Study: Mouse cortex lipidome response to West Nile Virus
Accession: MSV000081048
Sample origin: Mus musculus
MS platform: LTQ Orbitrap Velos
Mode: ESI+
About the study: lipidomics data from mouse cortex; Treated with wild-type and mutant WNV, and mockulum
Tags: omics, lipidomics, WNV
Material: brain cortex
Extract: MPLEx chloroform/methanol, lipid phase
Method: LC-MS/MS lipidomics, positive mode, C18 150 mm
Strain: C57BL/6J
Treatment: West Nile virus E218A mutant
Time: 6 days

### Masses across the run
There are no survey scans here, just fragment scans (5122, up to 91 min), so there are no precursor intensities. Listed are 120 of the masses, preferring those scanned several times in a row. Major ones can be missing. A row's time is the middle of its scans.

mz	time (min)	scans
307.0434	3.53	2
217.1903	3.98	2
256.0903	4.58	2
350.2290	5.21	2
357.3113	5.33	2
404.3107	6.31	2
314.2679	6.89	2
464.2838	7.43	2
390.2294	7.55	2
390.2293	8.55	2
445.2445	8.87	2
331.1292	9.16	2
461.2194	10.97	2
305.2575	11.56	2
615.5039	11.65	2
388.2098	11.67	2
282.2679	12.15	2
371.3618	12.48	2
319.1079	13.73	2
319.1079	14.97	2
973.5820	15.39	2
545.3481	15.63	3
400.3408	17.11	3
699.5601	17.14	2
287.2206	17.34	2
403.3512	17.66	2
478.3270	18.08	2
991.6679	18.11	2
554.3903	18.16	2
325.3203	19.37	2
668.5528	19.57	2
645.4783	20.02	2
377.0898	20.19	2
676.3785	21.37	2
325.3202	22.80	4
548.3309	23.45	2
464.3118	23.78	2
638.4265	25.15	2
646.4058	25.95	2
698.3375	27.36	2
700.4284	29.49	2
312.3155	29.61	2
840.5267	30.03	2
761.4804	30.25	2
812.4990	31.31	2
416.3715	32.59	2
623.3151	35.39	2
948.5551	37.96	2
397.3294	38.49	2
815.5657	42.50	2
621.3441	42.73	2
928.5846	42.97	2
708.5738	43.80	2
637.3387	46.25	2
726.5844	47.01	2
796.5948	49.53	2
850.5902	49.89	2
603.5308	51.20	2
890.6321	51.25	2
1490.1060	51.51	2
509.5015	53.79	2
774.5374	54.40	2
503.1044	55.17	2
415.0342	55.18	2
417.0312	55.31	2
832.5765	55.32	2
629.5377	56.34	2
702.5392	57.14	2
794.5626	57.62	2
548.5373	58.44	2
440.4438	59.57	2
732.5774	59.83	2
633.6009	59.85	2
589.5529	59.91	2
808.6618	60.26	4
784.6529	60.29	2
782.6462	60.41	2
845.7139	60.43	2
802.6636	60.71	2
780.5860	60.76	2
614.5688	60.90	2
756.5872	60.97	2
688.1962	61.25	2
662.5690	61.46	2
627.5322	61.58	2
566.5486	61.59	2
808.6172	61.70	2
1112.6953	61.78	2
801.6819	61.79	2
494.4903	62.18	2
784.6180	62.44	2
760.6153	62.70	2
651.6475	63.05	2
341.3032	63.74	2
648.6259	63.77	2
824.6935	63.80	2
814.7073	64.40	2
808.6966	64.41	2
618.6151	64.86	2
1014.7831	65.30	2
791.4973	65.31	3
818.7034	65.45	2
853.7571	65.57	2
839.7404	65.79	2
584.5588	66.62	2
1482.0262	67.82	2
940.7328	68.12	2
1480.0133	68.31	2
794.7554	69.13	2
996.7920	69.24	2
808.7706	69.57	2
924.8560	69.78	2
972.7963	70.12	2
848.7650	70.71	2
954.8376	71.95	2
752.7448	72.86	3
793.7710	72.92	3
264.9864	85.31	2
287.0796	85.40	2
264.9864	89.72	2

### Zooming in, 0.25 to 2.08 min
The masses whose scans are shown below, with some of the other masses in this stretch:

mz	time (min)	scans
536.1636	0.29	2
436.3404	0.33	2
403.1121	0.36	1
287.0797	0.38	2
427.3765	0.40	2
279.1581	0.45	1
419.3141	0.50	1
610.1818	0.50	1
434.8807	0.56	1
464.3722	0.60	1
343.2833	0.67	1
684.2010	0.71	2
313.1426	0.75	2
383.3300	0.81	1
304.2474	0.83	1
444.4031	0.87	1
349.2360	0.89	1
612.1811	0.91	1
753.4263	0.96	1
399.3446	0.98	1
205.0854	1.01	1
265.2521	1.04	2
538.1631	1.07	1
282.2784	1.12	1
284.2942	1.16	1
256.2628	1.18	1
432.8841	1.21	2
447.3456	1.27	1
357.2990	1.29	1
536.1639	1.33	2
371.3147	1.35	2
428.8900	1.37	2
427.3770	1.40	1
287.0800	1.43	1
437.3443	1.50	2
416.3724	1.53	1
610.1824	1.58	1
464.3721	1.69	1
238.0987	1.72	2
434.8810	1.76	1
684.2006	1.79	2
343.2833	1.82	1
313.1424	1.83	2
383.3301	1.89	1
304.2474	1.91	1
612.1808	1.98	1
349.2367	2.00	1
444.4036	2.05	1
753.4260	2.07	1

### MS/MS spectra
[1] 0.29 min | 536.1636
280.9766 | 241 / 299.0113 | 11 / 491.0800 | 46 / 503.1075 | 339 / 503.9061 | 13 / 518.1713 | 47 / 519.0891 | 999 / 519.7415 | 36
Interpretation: Reads as siloxane background ion. This scan alone may not settle the call.

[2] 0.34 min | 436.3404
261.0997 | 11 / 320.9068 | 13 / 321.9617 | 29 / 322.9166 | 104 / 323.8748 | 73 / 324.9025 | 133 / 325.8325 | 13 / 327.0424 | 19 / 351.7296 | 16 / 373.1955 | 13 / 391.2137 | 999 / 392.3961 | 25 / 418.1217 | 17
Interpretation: Tentative composition C26H46NO4+. Much of the strong signal is not assigned to this ion.

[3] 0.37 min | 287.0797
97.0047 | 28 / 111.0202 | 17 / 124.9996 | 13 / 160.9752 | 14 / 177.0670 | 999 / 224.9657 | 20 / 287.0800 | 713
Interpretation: Tentative composition C9H21O6P2+.
Chance of each structure for C9H20O6P2 [M+H]+:
- CCC1(COP(C)(=O)OC)COP(C)(=O)OC1 0.29
- other 0.71
Peak assignments:
- 287.0800 precursor
- 177.0670 C7H14O3P+

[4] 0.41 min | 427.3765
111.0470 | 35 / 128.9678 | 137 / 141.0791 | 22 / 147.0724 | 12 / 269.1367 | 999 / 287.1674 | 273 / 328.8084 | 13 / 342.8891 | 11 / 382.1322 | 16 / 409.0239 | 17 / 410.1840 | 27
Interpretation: Composition C26H51O4+; not identified further. This scan alone may not settle the call. Much of the strong signal is not assigned to this ion.

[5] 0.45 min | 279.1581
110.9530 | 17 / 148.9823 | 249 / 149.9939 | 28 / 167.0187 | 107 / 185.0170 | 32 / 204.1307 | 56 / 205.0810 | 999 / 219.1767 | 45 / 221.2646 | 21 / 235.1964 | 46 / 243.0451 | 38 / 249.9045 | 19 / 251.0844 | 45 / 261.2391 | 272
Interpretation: Tentative composition C16H23O4+. This scan alone may not settle the call. Much of the strong signal is not assigned to this ion.

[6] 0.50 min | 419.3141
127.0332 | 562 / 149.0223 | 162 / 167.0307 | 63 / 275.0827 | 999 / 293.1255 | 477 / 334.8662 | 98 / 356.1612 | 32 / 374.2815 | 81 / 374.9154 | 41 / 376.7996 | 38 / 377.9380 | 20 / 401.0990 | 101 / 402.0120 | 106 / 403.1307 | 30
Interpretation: Tentative composition C26H43O4+. This scan alone may not settle the call. Much of the strong signal is not assigned to this ion.

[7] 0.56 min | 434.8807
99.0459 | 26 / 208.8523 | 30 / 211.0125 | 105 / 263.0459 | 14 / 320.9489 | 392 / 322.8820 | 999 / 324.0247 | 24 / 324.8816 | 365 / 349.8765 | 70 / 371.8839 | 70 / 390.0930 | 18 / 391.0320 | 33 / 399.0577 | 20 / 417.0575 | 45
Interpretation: Reads as inorganic or metal-containing ion. This scan alone may not settle the call.

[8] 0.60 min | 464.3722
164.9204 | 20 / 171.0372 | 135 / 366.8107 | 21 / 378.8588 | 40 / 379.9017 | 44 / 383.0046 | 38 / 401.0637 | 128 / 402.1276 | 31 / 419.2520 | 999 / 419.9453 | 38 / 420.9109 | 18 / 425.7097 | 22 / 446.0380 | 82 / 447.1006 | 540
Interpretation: Tentative composition C28H50NO4+. This scan alone may not settle the call. Much of the strong signal is not assigned to this ion.

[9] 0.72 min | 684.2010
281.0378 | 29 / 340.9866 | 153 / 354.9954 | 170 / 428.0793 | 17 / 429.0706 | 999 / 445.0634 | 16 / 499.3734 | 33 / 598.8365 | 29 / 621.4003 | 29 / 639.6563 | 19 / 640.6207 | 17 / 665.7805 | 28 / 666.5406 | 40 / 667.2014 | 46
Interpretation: Reads as siloxane background ion. This scan alone may not settle the call.

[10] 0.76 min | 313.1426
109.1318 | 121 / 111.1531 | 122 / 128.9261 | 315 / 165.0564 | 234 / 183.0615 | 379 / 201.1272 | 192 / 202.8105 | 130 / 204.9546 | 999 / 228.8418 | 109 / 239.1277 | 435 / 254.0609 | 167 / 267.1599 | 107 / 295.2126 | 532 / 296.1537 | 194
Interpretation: Tentative composition C19H21O4+. This scan alone may not settle the call.

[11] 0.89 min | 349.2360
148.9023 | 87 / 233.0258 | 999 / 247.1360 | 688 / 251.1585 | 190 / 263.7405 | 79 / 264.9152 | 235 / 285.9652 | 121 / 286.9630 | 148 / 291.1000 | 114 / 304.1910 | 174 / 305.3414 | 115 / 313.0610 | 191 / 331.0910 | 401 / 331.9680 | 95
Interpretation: Tentative composition C21H33O4+. This scan alone may not settle the call. Much of the strong signal is not assigned to this ion.

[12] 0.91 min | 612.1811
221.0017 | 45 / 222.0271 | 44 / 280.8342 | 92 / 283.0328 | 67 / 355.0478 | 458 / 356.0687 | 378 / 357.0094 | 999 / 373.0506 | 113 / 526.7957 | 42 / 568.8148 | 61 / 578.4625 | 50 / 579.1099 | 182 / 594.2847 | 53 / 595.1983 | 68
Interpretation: Reads as siloxane background ion. This scan alone may not settle the call.

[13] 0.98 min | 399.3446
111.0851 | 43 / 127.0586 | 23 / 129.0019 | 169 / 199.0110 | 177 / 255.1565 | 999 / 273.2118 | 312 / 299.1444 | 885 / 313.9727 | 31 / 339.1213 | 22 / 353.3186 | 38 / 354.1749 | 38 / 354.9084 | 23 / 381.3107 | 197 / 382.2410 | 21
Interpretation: Tentative composition C24H47O4+. Much of the strong signal is not assigned to this ion.

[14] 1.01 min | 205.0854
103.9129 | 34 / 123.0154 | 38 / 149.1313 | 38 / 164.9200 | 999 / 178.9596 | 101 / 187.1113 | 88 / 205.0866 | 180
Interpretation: Reads as inorganic or metal-containing ion. This scan alone may not settle the call.

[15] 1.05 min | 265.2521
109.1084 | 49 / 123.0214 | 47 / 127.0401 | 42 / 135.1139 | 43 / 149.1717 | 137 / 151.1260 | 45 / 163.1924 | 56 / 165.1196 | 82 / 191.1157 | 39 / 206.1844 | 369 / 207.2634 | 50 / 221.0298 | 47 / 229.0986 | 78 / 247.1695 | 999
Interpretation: Composition C18H33O+; not identified further. This scan alone may not settle the call. Much of the strong signal is not assigned to this ion.

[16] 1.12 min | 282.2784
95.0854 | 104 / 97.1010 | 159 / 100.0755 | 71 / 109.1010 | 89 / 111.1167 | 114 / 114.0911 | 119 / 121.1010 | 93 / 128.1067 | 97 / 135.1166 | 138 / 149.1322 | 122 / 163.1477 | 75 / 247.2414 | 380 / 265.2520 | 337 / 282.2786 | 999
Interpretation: A weak lead: FA 18:1 amide, C18H35NO, [M+H]+.
Peak assignments:
- 282.2786 precursor
- 265.2520 C18H33O+ loss of NH3
- 247.2414 C18H31+ loss of H2O + NH3
- 149.1322 C11H17+
- 135.1166 C10H15+
- 128.1067 C7H14NO+
- 121.1010 C9H13+
- 114.0911 C6H12NO+
- 111.1167 C8H15+
- 109.1010 C8H13+
- 100.0755 C5H10NO+
- 97.1010 C7H13+
- 95.0854 C7H11+

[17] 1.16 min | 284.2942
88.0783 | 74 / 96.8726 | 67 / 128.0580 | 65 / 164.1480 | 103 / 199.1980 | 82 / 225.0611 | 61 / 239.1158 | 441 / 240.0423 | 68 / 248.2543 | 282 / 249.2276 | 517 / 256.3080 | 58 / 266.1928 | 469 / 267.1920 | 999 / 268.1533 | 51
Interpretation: Tentative composition C18H38NO+.

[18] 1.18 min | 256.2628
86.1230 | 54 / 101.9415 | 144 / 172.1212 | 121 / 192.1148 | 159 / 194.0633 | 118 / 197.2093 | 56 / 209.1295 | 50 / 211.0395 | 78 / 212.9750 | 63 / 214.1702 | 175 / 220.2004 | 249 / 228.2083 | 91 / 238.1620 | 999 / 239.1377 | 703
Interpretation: Tentative composition C16H34NO+. This scan alone may not settle the call.

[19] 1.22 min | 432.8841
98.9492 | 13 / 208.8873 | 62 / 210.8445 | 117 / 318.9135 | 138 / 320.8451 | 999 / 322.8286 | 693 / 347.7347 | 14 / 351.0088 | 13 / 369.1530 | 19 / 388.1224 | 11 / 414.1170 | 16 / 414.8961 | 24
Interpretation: Reads as inorganic or metal-containing ion. This scan alone may not settle the call.

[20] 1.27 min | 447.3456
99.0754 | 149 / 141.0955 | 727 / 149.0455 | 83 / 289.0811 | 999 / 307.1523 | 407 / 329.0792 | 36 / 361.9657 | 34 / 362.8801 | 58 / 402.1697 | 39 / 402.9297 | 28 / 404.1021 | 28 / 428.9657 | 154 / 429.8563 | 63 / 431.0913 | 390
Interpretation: Tentative composition C28H47O4+. This scan alone may not settle the call. Much of the strong signal is not assigned to this ion.

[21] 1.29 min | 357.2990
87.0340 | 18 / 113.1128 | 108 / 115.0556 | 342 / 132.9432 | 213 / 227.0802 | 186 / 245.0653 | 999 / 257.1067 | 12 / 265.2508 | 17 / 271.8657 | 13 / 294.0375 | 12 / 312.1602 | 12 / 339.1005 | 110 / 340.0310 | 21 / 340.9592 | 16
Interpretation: Tentative composition C21H41O4+. This scan alone may not settle the call. Much of the strong signal is not assigned to this ion.

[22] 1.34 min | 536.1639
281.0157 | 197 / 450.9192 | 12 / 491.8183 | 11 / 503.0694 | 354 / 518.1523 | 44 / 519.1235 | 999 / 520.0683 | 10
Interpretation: Reads as siloxane background ion. This scan alone may not settle the call.

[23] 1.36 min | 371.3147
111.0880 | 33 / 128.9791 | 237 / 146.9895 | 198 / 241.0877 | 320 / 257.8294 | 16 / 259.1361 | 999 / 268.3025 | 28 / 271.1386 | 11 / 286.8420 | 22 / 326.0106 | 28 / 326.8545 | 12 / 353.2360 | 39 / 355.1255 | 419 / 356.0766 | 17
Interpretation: Tentative composition C22H43O4+. This scan alone may not settle the call. Much of the strong signal is not assigned to this ion.

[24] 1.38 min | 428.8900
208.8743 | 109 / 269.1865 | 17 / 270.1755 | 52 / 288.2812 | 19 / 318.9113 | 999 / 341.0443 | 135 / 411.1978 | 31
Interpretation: Composition C9H16Cl6O4P+; not identified further. This scan alone may not settle the call.

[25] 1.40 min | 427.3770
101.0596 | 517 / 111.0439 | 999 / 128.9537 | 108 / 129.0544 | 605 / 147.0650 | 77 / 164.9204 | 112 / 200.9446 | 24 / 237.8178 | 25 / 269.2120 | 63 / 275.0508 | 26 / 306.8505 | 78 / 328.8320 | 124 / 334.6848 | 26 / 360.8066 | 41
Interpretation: Ranked ion formulas (unconfirmed): C26H51O4+ 0.46. By mass alone: 147.0650 C6H11O4+, 129.0544 C6H9O3+, 111.0439 C6H7O2+, 101.0596 C5H9O2+.

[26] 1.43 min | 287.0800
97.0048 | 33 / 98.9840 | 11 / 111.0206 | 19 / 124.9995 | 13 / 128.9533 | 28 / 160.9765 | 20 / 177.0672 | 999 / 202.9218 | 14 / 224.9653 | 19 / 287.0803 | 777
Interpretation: Tentative composition C9H21O6P2+.
Chance of each structure for C9H20O6P2 [M+H]+:
- CCC1(COP(C)(=O)OC)COP(C)(=O)OC1 0.29
- other 0.71
Peak assignments:
- 287.0803 precursor
- 177.0672 C7H14O3P+

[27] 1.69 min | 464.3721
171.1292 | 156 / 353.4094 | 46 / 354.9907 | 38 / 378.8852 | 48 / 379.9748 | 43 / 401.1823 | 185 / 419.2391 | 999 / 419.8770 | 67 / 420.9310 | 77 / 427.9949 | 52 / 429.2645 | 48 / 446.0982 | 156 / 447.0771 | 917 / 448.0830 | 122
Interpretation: Tentative composition C28H50NO4+. This scan alone may not settle the call. Much of the strong signal is not assigned to this ion.

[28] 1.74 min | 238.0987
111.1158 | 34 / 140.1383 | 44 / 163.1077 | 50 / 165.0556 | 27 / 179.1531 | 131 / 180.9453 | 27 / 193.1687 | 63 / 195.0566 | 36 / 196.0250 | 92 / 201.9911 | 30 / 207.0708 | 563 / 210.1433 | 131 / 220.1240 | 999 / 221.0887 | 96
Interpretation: Composition C13H17ClNO+; not identified further. This scan alone may not settle the call. Much of the strong signal is not assigned to this ion.

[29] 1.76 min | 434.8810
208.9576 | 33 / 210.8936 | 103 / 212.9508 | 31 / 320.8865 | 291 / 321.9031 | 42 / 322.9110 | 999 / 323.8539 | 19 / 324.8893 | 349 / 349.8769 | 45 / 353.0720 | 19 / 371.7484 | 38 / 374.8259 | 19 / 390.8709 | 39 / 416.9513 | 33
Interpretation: Reads as inorganic or metal-containing ion.

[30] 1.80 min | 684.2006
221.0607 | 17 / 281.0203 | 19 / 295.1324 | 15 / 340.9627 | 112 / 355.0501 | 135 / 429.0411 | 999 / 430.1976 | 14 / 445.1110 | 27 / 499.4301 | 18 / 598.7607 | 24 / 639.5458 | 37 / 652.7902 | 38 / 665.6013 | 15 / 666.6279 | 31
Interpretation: Reads as siloxane background ion. This scan alone may not settle the call.

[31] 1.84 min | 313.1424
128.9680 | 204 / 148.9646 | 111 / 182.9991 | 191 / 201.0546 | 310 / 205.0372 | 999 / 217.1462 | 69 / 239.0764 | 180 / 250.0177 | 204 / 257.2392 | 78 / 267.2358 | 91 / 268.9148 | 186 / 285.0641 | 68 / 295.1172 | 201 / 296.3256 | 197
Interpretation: Tentative composition C19H21O4+. This scan alone may not settle the call.

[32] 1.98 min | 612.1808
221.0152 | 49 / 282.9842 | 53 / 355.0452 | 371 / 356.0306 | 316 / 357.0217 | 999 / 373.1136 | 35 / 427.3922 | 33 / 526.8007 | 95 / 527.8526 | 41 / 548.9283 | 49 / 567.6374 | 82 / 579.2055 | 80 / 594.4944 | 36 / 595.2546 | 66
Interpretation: Reads as siloxane background ion. This scan alone may not settle the call.

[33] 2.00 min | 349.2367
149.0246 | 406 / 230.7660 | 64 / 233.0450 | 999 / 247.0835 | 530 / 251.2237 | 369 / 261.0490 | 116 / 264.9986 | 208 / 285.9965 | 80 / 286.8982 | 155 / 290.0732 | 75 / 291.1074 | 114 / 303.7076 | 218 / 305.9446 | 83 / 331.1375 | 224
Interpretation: Tentative composition C21H33O4+. This scan alone may not settle the call. Much of the strong signal is not assigned to this ion.

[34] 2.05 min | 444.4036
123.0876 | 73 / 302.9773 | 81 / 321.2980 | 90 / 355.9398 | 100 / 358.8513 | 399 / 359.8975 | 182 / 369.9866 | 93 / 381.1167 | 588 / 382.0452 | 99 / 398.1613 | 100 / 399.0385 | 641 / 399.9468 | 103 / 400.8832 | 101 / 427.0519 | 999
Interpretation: Tentative composition C26H54NO4+. This scan alone may not settle the call. Much of the strong signal is not assigned to this ion.

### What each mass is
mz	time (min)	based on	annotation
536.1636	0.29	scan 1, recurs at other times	probably a siloxane background ion (perhaps background, or a peak's tail)
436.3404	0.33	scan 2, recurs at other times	tentatively C26H46NO4+ (the spectrum may be mixed) (perhaps background, or a peak's tail)
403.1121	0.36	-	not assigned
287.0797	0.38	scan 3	tentatively C9H21O6P2+
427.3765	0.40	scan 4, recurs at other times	probably C26H51O4+ (the spectrum may be mixed) (perhaps background, or a peak's tail)
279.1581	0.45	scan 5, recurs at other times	tentatively C16H23O4+ (the spectrum may be mixed) (perhaps background, or a peak's tail)
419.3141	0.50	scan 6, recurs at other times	tentatively C26H43O4+ (the spectrum may be mixed) (perhaps background, or a peak's tail)
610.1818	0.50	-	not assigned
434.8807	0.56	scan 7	probably an inorganic or metal-containing ion
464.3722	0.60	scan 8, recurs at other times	tentatively C28H50NO4+ (the spectrum may be mixed) (perhaps background, or a peak's tail)
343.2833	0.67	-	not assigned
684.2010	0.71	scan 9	probably a siloxane background ion
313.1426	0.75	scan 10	tentatively C19H21O4+
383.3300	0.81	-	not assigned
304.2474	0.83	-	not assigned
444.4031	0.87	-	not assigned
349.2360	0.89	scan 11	tentatively C21H33O4+ (the spectrum may be mixed)
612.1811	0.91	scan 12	probably a siloxane background ion
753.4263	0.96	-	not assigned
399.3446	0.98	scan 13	tentatively C24H47O4+ (the spectrum may be mixed)
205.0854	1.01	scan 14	probably an inorganic or metal-containing ion
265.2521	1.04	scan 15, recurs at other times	probably C18H33O+ (the spectrum may be mixed) (perhaps background, or a peak's tail)
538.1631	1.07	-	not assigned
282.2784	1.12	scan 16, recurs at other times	tentatively FA 18:1 amide, C18H35NO [M+H]+, usually a lab contaminant (perhaps background, or a peak's tail)
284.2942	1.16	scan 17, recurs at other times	tentatively C18H38NO+ (perhaps background, or a peak's tail)
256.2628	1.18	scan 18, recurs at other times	tentatively C16H34NO+ (perhaps background, or a peak's tail)
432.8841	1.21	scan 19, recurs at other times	probably an inorganic or metal-containing ion (perhaps background, or a peak's tail)
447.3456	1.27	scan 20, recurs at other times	tentatively C28H47O4+ (the spectrum may be mixed) (perhaps background, or a peak's tail)
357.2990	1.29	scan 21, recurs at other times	tentatively C21H41O4+ (the spectrum may be mixed) (perhaps background, or a peak's tail)
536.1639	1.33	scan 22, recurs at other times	probably a siloxane background ion (perhaps background, or a peak's tail)
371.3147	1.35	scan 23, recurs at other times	tentatively C22H43O4+ (the spectrum may be mixed) (perhaps background, or a peak's tail)
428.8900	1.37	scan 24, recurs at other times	probably C9H16Cl6O4P+ (perhaps background, or a peak's tail)
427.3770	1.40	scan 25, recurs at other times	not assigned (perhaps background, or a peak's tail)
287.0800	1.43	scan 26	tentatively C9H21O6P2+
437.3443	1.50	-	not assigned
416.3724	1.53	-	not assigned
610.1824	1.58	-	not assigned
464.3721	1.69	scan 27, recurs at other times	tentatively C28H50NO4+ (the spectrum may be mixed) (perhaps background, or a peak's tail)
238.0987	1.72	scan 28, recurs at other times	probably C13H17ClNO+ (the spectrum may be mixed) (perhaps background, or a peak's tail)
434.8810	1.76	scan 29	probably an inorganic or metal-containing ion
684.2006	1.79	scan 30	probably a siloxane background ion
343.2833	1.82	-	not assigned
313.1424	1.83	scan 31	tentatively C19H21O4+
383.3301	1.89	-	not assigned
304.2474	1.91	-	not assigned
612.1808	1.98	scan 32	probably a siloxane background ion
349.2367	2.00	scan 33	tentatively C21H33O4+ (the spectrum may be mixed)
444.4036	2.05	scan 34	tentatively C26H54NO4+ (the spectrum may be mixed)
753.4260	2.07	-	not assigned